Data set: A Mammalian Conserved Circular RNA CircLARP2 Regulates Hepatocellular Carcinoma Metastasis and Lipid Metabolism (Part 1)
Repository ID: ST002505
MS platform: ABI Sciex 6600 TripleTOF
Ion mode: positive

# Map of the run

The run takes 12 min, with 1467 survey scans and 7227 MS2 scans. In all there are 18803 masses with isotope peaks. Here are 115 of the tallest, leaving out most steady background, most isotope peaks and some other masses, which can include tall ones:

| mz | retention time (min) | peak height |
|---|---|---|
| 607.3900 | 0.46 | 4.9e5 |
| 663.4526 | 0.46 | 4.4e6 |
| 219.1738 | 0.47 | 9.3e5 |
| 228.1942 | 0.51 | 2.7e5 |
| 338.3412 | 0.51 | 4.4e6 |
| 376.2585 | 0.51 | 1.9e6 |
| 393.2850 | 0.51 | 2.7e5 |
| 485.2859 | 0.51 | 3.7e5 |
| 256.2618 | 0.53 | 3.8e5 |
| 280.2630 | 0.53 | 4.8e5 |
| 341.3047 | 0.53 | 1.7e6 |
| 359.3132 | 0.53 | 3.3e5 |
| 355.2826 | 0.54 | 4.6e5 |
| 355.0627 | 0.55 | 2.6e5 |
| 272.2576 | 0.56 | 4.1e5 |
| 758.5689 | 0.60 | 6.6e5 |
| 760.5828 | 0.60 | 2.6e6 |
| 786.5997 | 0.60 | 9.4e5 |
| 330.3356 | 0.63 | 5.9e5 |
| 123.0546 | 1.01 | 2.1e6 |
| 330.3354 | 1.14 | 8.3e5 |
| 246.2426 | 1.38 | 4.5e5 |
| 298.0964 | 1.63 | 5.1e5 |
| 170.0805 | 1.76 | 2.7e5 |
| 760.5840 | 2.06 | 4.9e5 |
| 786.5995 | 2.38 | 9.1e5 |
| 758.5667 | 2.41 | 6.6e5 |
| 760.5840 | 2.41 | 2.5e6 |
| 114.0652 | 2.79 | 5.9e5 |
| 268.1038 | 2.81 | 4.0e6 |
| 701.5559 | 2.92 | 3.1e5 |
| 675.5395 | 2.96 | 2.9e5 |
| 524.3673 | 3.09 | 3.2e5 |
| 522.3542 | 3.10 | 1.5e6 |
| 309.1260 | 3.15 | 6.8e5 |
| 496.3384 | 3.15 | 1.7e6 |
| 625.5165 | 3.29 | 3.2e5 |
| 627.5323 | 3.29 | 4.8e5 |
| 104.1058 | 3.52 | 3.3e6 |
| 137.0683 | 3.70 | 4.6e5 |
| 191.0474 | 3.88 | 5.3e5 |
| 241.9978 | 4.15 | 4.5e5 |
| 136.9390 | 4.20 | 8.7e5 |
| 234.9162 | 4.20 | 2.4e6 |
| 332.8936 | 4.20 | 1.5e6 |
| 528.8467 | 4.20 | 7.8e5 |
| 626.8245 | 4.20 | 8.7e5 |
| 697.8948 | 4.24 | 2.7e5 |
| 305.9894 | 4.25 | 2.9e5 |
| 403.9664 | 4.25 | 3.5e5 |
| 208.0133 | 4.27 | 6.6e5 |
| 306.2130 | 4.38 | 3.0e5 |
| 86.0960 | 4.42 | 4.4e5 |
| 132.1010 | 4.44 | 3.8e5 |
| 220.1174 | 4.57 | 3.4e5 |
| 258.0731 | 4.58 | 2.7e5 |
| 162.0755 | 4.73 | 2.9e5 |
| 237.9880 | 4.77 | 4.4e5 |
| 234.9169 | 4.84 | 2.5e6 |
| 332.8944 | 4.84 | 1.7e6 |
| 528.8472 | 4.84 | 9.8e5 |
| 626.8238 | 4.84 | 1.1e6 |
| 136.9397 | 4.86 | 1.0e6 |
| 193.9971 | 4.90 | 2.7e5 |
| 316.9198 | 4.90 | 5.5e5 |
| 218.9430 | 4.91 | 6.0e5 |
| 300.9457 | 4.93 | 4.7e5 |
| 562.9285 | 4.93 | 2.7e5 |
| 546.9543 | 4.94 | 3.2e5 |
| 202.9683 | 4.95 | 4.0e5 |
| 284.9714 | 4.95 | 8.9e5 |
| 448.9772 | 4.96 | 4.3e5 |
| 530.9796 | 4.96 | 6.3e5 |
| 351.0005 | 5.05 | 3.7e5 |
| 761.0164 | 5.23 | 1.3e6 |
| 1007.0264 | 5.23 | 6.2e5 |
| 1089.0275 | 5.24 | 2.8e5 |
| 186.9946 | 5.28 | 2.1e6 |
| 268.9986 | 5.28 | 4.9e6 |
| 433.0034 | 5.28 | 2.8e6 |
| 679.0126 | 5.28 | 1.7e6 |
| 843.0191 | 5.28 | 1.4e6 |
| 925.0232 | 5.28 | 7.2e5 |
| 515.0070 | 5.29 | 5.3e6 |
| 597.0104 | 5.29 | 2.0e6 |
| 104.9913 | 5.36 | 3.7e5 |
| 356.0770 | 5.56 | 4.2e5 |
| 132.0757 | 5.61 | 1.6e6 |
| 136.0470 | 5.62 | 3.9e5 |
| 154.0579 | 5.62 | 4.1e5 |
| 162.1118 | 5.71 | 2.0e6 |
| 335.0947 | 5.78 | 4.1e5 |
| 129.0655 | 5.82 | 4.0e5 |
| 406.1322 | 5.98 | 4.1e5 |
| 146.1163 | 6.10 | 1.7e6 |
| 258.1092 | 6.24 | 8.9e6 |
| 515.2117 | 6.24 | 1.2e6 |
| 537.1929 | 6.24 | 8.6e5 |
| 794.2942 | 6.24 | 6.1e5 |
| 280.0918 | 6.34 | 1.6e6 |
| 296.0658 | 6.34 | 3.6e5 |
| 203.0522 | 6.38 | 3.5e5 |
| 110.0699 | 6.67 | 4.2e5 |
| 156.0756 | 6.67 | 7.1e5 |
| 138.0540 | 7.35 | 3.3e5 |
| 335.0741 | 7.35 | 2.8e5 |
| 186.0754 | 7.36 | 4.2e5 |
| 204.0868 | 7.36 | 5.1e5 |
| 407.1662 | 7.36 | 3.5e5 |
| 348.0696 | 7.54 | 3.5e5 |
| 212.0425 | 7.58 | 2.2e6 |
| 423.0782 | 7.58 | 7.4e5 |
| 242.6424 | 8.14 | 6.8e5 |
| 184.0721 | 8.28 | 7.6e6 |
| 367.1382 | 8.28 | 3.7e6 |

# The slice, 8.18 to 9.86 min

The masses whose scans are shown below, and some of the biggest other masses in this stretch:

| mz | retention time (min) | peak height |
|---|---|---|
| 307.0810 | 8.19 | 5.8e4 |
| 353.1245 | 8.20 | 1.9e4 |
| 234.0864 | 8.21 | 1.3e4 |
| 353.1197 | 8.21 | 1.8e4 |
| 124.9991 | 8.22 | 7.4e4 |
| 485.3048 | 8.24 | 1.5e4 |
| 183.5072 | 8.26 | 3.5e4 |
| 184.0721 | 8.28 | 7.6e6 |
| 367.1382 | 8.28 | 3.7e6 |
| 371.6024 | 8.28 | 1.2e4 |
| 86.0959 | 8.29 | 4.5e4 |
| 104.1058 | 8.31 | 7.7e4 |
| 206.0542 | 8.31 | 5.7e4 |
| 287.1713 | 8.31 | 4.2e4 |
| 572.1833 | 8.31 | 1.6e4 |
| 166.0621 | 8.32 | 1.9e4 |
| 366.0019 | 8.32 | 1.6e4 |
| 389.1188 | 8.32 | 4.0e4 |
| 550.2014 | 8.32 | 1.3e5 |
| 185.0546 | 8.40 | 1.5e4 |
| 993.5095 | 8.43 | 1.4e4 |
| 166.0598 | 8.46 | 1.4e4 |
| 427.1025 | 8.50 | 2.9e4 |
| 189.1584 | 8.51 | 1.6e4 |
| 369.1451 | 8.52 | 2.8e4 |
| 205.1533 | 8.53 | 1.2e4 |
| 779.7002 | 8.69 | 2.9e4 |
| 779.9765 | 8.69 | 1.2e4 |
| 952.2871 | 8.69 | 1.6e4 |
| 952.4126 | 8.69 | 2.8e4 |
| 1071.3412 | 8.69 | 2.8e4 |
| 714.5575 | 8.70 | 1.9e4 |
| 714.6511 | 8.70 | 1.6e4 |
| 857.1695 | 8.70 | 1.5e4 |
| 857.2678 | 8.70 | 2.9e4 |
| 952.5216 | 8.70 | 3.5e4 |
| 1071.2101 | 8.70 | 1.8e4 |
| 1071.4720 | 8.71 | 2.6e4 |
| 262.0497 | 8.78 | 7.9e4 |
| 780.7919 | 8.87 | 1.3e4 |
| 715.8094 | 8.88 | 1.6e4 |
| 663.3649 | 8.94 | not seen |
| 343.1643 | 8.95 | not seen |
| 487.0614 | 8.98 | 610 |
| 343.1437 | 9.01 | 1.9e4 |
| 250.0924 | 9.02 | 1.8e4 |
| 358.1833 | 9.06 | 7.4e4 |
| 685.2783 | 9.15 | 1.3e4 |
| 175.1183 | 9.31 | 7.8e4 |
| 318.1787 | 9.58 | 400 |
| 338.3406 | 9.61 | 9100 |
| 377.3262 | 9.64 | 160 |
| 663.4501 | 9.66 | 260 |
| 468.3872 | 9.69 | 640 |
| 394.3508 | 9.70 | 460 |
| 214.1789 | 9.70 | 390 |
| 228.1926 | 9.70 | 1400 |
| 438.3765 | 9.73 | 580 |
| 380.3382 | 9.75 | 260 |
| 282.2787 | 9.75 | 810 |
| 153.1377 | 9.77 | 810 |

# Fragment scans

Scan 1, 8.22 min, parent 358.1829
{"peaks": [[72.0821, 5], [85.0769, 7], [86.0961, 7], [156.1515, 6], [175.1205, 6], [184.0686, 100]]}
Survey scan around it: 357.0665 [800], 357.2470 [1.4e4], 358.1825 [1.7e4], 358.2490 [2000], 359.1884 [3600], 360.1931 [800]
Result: Low-mass fragments fit 86.0961 C5H12N+, 85.0769 C4H9N2+.

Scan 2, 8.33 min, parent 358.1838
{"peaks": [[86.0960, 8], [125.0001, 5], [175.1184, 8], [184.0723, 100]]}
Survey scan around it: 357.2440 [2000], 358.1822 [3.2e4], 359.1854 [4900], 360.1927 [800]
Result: Low-mass fragments fit 86.0960 C5H12N+. Candidate ion formulas, none certain: C15H29NNaO7+ 0.13.

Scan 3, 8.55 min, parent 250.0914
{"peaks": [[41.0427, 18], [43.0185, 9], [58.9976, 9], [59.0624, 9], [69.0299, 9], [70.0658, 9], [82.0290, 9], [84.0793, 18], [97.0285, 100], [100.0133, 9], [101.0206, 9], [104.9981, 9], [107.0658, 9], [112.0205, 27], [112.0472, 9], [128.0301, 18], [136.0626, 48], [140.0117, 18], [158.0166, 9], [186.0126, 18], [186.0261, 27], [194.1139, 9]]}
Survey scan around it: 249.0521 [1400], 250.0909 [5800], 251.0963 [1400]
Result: Likely Adenosine, Nc1ncnc2c1ncn2C1OC(CO)C(O)C1O or a close isomer (C10H13N5O4, [M+H-H2O]+). This scan alone may not settle the call.
Peak assignments: 97.0285: C5H5O2+ (C5H7N5O lost) | 82.0290: C4H4NO+ (C6H8N4O2 lost) | 70.0658: C4H8N+ (C6H4N4O3 lost) | 43.0185: C2H3O+
Chance of each structure for C10H13N5O4 [M+H-H2O]+: Adenosine, Nc1ncnc2c1ncn2C1OC(CO)C(O)C1O: 0.15 | none of these: 0.85

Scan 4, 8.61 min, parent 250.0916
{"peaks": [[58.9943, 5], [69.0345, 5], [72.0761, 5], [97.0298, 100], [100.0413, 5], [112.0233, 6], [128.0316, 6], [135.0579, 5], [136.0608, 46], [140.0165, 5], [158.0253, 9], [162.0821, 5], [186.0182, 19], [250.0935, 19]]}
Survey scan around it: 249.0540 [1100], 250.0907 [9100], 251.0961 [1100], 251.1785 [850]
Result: Tentative composition C10H12N5O3+. This scan alone may not settle the call.

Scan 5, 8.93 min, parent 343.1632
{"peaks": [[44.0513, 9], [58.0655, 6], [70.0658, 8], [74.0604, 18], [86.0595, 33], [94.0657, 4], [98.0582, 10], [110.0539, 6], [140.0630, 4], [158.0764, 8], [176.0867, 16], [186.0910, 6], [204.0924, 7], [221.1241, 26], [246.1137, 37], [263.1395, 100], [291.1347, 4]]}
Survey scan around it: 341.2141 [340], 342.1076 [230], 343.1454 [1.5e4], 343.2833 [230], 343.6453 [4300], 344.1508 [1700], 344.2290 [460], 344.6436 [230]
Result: Low-mass fragments fit 86.0595 C4H8NO+, 74.0604 C3H8NO+, 70.0658 C4H8N+, 58.0655 C3H8N+.

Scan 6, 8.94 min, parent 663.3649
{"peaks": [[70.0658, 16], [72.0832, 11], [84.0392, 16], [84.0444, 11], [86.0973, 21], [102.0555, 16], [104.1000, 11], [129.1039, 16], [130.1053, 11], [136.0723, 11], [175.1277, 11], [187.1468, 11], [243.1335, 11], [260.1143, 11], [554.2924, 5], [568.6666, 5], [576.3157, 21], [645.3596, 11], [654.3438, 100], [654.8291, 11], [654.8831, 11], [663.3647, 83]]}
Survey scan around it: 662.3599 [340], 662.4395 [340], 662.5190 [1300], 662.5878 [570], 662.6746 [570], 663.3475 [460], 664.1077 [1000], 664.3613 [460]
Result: Low-mass fragments fit 102.0555 C4H8NO2+, 86.0973 C5H12N+, 84.0444 C4H6NO+, 70.0658 C4H8N+.

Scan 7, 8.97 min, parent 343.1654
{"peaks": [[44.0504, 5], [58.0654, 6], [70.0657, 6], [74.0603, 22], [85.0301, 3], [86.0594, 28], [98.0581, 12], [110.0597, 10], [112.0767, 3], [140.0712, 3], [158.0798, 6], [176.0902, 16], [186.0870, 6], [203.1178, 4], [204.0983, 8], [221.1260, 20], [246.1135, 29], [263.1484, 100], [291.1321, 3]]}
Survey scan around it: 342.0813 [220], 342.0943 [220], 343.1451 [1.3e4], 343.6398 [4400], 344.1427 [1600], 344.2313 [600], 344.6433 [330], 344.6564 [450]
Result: Low-mass fragments fit 86.0594 C4H8NO+, 74.0603 C3H8NO+, 70.0657 C4H8N+, 58.0654 C3H8N+.

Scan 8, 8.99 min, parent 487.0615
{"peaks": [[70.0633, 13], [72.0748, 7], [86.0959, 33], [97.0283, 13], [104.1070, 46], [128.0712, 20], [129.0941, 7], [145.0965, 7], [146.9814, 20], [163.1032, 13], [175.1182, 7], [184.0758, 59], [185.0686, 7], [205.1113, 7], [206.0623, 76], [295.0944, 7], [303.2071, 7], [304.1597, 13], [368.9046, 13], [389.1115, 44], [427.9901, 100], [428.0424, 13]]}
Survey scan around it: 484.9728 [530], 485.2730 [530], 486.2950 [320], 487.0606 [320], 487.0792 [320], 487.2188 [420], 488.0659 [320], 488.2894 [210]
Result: Neutral losses: C3H9N to 427.9901. Low-mass fragments fit 145.0965 C6H13N2O2+, 128.0712 C6H10NO2+, 104.1070 C5H14NO+, 86.0959 C5H12N+. The spectrum may be mixed.

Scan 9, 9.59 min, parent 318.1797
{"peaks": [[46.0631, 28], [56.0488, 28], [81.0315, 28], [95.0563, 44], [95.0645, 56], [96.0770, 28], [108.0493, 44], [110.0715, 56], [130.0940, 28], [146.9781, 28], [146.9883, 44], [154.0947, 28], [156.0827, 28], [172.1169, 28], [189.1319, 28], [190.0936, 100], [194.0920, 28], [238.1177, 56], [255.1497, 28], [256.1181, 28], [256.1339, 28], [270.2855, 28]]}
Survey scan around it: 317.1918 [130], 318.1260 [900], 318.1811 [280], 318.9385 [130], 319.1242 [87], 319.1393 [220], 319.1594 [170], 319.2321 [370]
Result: Low-mass fragments fit 56.0488 C3H6N+. The spectrum may be mixed.

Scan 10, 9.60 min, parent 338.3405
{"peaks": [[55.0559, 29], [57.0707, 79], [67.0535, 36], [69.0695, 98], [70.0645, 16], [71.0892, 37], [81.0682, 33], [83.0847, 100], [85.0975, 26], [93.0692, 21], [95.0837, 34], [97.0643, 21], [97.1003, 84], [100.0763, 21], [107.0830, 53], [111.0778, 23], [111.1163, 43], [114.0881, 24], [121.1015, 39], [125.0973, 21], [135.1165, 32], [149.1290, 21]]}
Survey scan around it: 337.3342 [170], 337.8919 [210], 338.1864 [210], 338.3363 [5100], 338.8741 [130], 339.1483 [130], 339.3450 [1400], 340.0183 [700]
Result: Probably FA 22:1 amide, C22H43NO, as [M+H]+.
Peak assignments: 135.1165: C10H15+ | 121.1015: C9H13+ | 111.1163: C8H15+ | 100.0763: C5H10NO+ | 97.1003: C7H13+ | 97.0643: C6H9O+ | 93.0692: C7H9+ | 83.0847: C6H11+ | 70.0645: C4H8N+ | 69.0695: C5H9+ | 67.0535: C5H7+ | 57.0707: C4H9+

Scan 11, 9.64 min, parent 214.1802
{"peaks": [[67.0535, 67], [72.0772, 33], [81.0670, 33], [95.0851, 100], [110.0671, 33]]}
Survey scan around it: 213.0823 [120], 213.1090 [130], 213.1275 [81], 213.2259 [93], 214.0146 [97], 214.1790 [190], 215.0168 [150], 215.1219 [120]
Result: Composition C12H24NO2+; not identified further.
Peak assignments: 95.0851: C7H11+ (C5H13NO2 lost) | 67.0535: C5H7+ (C7H17NO2 lost)

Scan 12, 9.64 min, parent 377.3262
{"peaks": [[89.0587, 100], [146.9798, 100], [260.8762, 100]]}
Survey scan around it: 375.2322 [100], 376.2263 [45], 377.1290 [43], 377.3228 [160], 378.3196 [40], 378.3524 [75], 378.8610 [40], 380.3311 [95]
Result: Tentative composition C21H45O5+. This ion alone may not settle the call. The spectrum may be mixed.

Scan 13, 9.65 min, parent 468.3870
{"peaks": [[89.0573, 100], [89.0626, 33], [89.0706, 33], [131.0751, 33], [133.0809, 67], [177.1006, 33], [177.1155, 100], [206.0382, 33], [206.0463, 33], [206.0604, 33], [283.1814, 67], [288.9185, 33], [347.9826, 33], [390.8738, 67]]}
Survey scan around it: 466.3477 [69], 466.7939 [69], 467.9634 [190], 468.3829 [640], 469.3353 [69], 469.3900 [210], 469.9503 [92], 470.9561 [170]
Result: Tentative composition C24H54NO7+. This scan alone may not settle the call. Much of the strong signal is not assigned to this ion.

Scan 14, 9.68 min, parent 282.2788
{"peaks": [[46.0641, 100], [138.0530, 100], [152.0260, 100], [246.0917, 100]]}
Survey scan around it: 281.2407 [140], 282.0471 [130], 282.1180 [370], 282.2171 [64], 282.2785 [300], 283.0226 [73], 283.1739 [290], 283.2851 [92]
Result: Tentative composition C18H36NO+. The spectrum may be mixed.

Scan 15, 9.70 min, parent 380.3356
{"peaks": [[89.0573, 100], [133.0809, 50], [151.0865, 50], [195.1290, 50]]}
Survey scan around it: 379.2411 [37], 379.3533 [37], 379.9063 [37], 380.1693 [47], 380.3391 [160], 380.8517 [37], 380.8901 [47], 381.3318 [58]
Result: Tentative composition C20H46NO5+. Much of the strong signal is not assigned to this ion. The spectrum may be mixed.

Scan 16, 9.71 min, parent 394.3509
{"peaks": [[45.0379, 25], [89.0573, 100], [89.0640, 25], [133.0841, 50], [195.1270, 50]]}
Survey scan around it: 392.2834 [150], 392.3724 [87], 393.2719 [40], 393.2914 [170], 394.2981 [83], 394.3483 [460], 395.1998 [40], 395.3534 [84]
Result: Composition C21H48NO5+; not identified further. This scan alone may not settle the call. Much of the strong signal is not assigned to this ion.

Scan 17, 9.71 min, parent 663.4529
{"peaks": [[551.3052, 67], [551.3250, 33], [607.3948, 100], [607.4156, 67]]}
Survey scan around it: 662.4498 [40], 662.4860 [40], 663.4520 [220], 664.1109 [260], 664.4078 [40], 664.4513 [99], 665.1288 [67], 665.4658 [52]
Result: [M+H]+ of C42H63O4P; best candidate, uncertain: Tris(2,4-di-tert-butylphenyl)phosphate, CC(C)(C)c1ccc(OP(=O)(Oc2ccc(C(C)(C)C)cc2C(C)(C)C)Oc2ccc(C(C)(C)C)cc2C(C)(C)C)c(C(C)(C)C)c1. The spectrum may be mixed.
Peak assignments: 607.3948: C38H56O4P+ (C4H8 lost) | 551.3250: C34H48O4P+ (C8H16 lost)
Chance of each structure for C42H63O4P [M+H]+: Tris(2,4-di-tert-butylphenyl)phosphate, CC(C)(C)c1ccc(OP(=O)(Oc2ccc(C(C)(C)C)cc2C(C)(C)C)Oc2ccc(C(C)(C)C)cc2C(C)(C)C)c(C(C)(C)C)c1: 0.67 | none of these: 0.33

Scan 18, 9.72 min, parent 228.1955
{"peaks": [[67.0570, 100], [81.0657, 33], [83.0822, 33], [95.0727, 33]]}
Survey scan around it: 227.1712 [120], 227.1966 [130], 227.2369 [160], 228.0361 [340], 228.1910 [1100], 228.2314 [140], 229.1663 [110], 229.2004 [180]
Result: C13H26NO2+; most likely C13H25NO2 as [M+H]+. No structure assigned. Much of the strong signal is not assigned to this ion.

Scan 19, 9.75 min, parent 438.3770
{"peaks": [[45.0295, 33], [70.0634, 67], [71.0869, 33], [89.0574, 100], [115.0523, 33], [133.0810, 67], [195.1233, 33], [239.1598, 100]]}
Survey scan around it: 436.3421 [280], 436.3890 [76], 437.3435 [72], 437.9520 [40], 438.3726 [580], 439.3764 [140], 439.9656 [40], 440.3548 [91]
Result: Composition C23H52NO6+; not identified further. This scan alone may not settle the call. Much of the strong signal is not assigned to this ion.

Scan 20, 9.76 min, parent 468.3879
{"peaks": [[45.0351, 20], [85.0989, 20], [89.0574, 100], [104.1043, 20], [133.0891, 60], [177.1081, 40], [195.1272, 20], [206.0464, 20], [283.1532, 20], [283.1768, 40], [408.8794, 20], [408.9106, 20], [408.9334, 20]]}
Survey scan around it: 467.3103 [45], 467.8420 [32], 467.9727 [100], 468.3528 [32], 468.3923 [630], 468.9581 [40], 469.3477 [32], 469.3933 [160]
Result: Composition C24H54NO7+; not identified further. This scan alone may not settle the call. Much of the strong signal is not assigned to this ion.

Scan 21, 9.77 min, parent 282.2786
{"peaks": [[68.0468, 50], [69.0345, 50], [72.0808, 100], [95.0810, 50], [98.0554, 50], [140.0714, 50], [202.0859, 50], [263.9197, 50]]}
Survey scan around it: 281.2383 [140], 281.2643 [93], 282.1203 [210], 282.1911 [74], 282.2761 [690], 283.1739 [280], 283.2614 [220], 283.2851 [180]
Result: Tentative composition C18H36NO+. Much of the strong signal is not assigned to this ion.

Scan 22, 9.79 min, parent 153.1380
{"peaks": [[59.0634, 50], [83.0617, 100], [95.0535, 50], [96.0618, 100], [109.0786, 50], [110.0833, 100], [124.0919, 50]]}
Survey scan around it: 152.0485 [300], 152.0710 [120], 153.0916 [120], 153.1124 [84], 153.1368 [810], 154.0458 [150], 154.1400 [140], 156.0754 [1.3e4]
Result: Tentative composition C9H17N2+.

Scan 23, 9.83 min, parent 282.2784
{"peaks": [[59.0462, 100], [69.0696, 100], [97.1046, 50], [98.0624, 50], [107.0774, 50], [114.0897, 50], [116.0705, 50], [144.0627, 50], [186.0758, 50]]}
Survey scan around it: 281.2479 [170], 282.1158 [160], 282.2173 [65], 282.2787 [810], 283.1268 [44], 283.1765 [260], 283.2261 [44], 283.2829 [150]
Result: Tentative composition C18H36NO+. Much of the strong signal is not assigned to this ion.

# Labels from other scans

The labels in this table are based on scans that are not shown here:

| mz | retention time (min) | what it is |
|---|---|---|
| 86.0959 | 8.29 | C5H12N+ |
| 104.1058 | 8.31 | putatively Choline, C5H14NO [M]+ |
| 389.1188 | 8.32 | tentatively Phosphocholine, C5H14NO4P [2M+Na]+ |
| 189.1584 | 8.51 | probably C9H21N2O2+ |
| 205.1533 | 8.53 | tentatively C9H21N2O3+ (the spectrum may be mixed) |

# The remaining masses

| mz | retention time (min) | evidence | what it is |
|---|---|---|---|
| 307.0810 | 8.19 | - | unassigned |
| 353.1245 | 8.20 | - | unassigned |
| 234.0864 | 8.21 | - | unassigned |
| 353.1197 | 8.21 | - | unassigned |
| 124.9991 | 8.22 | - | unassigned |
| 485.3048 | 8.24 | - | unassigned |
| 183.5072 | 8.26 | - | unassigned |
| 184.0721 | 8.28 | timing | probably [M+H]+ of the molecule that gives 389.1188 (tentatively Phosphocholine) |
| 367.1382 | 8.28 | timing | probably [2M+H]+ of the molecule that gives 389.1188 (tentatively Phosphocholine) |
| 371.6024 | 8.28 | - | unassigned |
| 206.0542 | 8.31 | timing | probably [M+Na]+ of the molecule that gives 389.1188 (tentatively Phosphocholine) |
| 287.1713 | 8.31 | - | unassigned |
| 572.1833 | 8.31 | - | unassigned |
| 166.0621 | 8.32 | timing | probably [M+H-H2O]+ of the molecule that gives 389.1188 (tentatively Phosphocholine) |
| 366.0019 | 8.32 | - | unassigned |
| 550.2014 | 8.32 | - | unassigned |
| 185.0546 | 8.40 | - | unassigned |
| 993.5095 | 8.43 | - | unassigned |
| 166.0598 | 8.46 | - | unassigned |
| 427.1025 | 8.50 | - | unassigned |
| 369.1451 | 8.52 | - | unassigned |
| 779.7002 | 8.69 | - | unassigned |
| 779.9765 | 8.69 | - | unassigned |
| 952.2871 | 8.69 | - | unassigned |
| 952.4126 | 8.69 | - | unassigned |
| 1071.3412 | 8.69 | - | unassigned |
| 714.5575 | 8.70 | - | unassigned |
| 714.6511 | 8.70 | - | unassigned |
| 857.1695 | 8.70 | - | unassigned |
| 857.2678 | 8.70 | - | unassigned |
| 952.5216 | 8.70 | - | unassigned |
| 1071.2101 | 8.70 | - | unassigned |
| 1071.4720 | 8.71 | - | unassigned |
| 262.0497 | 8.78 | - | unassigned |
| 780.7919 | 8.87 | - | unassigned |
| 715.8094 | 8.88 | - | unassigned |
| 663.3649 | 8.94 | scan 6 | unassigned |
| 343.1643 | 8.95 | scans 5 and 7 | unassigned |
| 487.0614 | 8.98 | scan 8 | unassigned |
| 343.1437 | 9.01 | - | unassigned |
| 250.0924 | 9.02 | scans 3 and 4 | likely Adenosine or an isomer, C10H13N5O4 [M+H-H2O]+ |
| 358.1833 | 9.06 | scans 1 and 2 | unassigned |
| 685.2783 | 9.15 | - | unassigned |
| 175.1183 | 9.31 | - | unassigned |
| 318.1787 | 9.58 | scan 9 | unassigned |
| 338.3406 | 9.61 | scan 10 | likely FA 22:1 amide, C22H43NO [M+H]+, usually a lab contaminant |
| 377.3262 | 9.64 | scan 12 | tentatively C21H45O5+ (the spectrum may be mixed) |
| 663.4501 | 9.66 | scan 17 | tentatively Tris(2,4-di-tert-butylphenyl)phosphate, C42H63O4P [M+H]+ (the spectrum may be mixed), usually a lab contaminant |
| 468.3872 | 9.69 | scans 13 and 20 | tentatively C24H54NO7+ (the spectrum may be mixed) |
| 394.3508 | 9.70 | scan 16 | probably C21H48NO5+ (the spectrum may be mixed) |
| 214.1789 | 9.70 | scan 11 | C12H24NO2+ |
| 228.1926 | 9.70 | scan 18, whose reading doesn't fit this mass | unassigned |
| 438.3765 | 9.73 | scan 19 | probably C23H52NO6+ (the spectrum may be mixed) |
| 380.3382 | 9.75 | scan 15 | tentatively C20H46NO5+ (the spectrum may be mixed) |
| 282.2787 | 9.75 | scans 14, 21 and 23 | tentatively C18H36NO+ (the spectrum may be mixed) |
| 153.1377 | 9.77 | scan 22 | tentatively C9H17N2+ |

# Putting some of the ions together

- At 8.32 min, 5 masses probably come from one molecule, tentatively Phosphocholine (C5H14NO4P): 389.1188 [2M+Na]+, 184.0721 [M+H]+, 206.0542 [M+Na]+, 166.0621 [M+H-H2O]+ and 367.1382 [2M+H]+.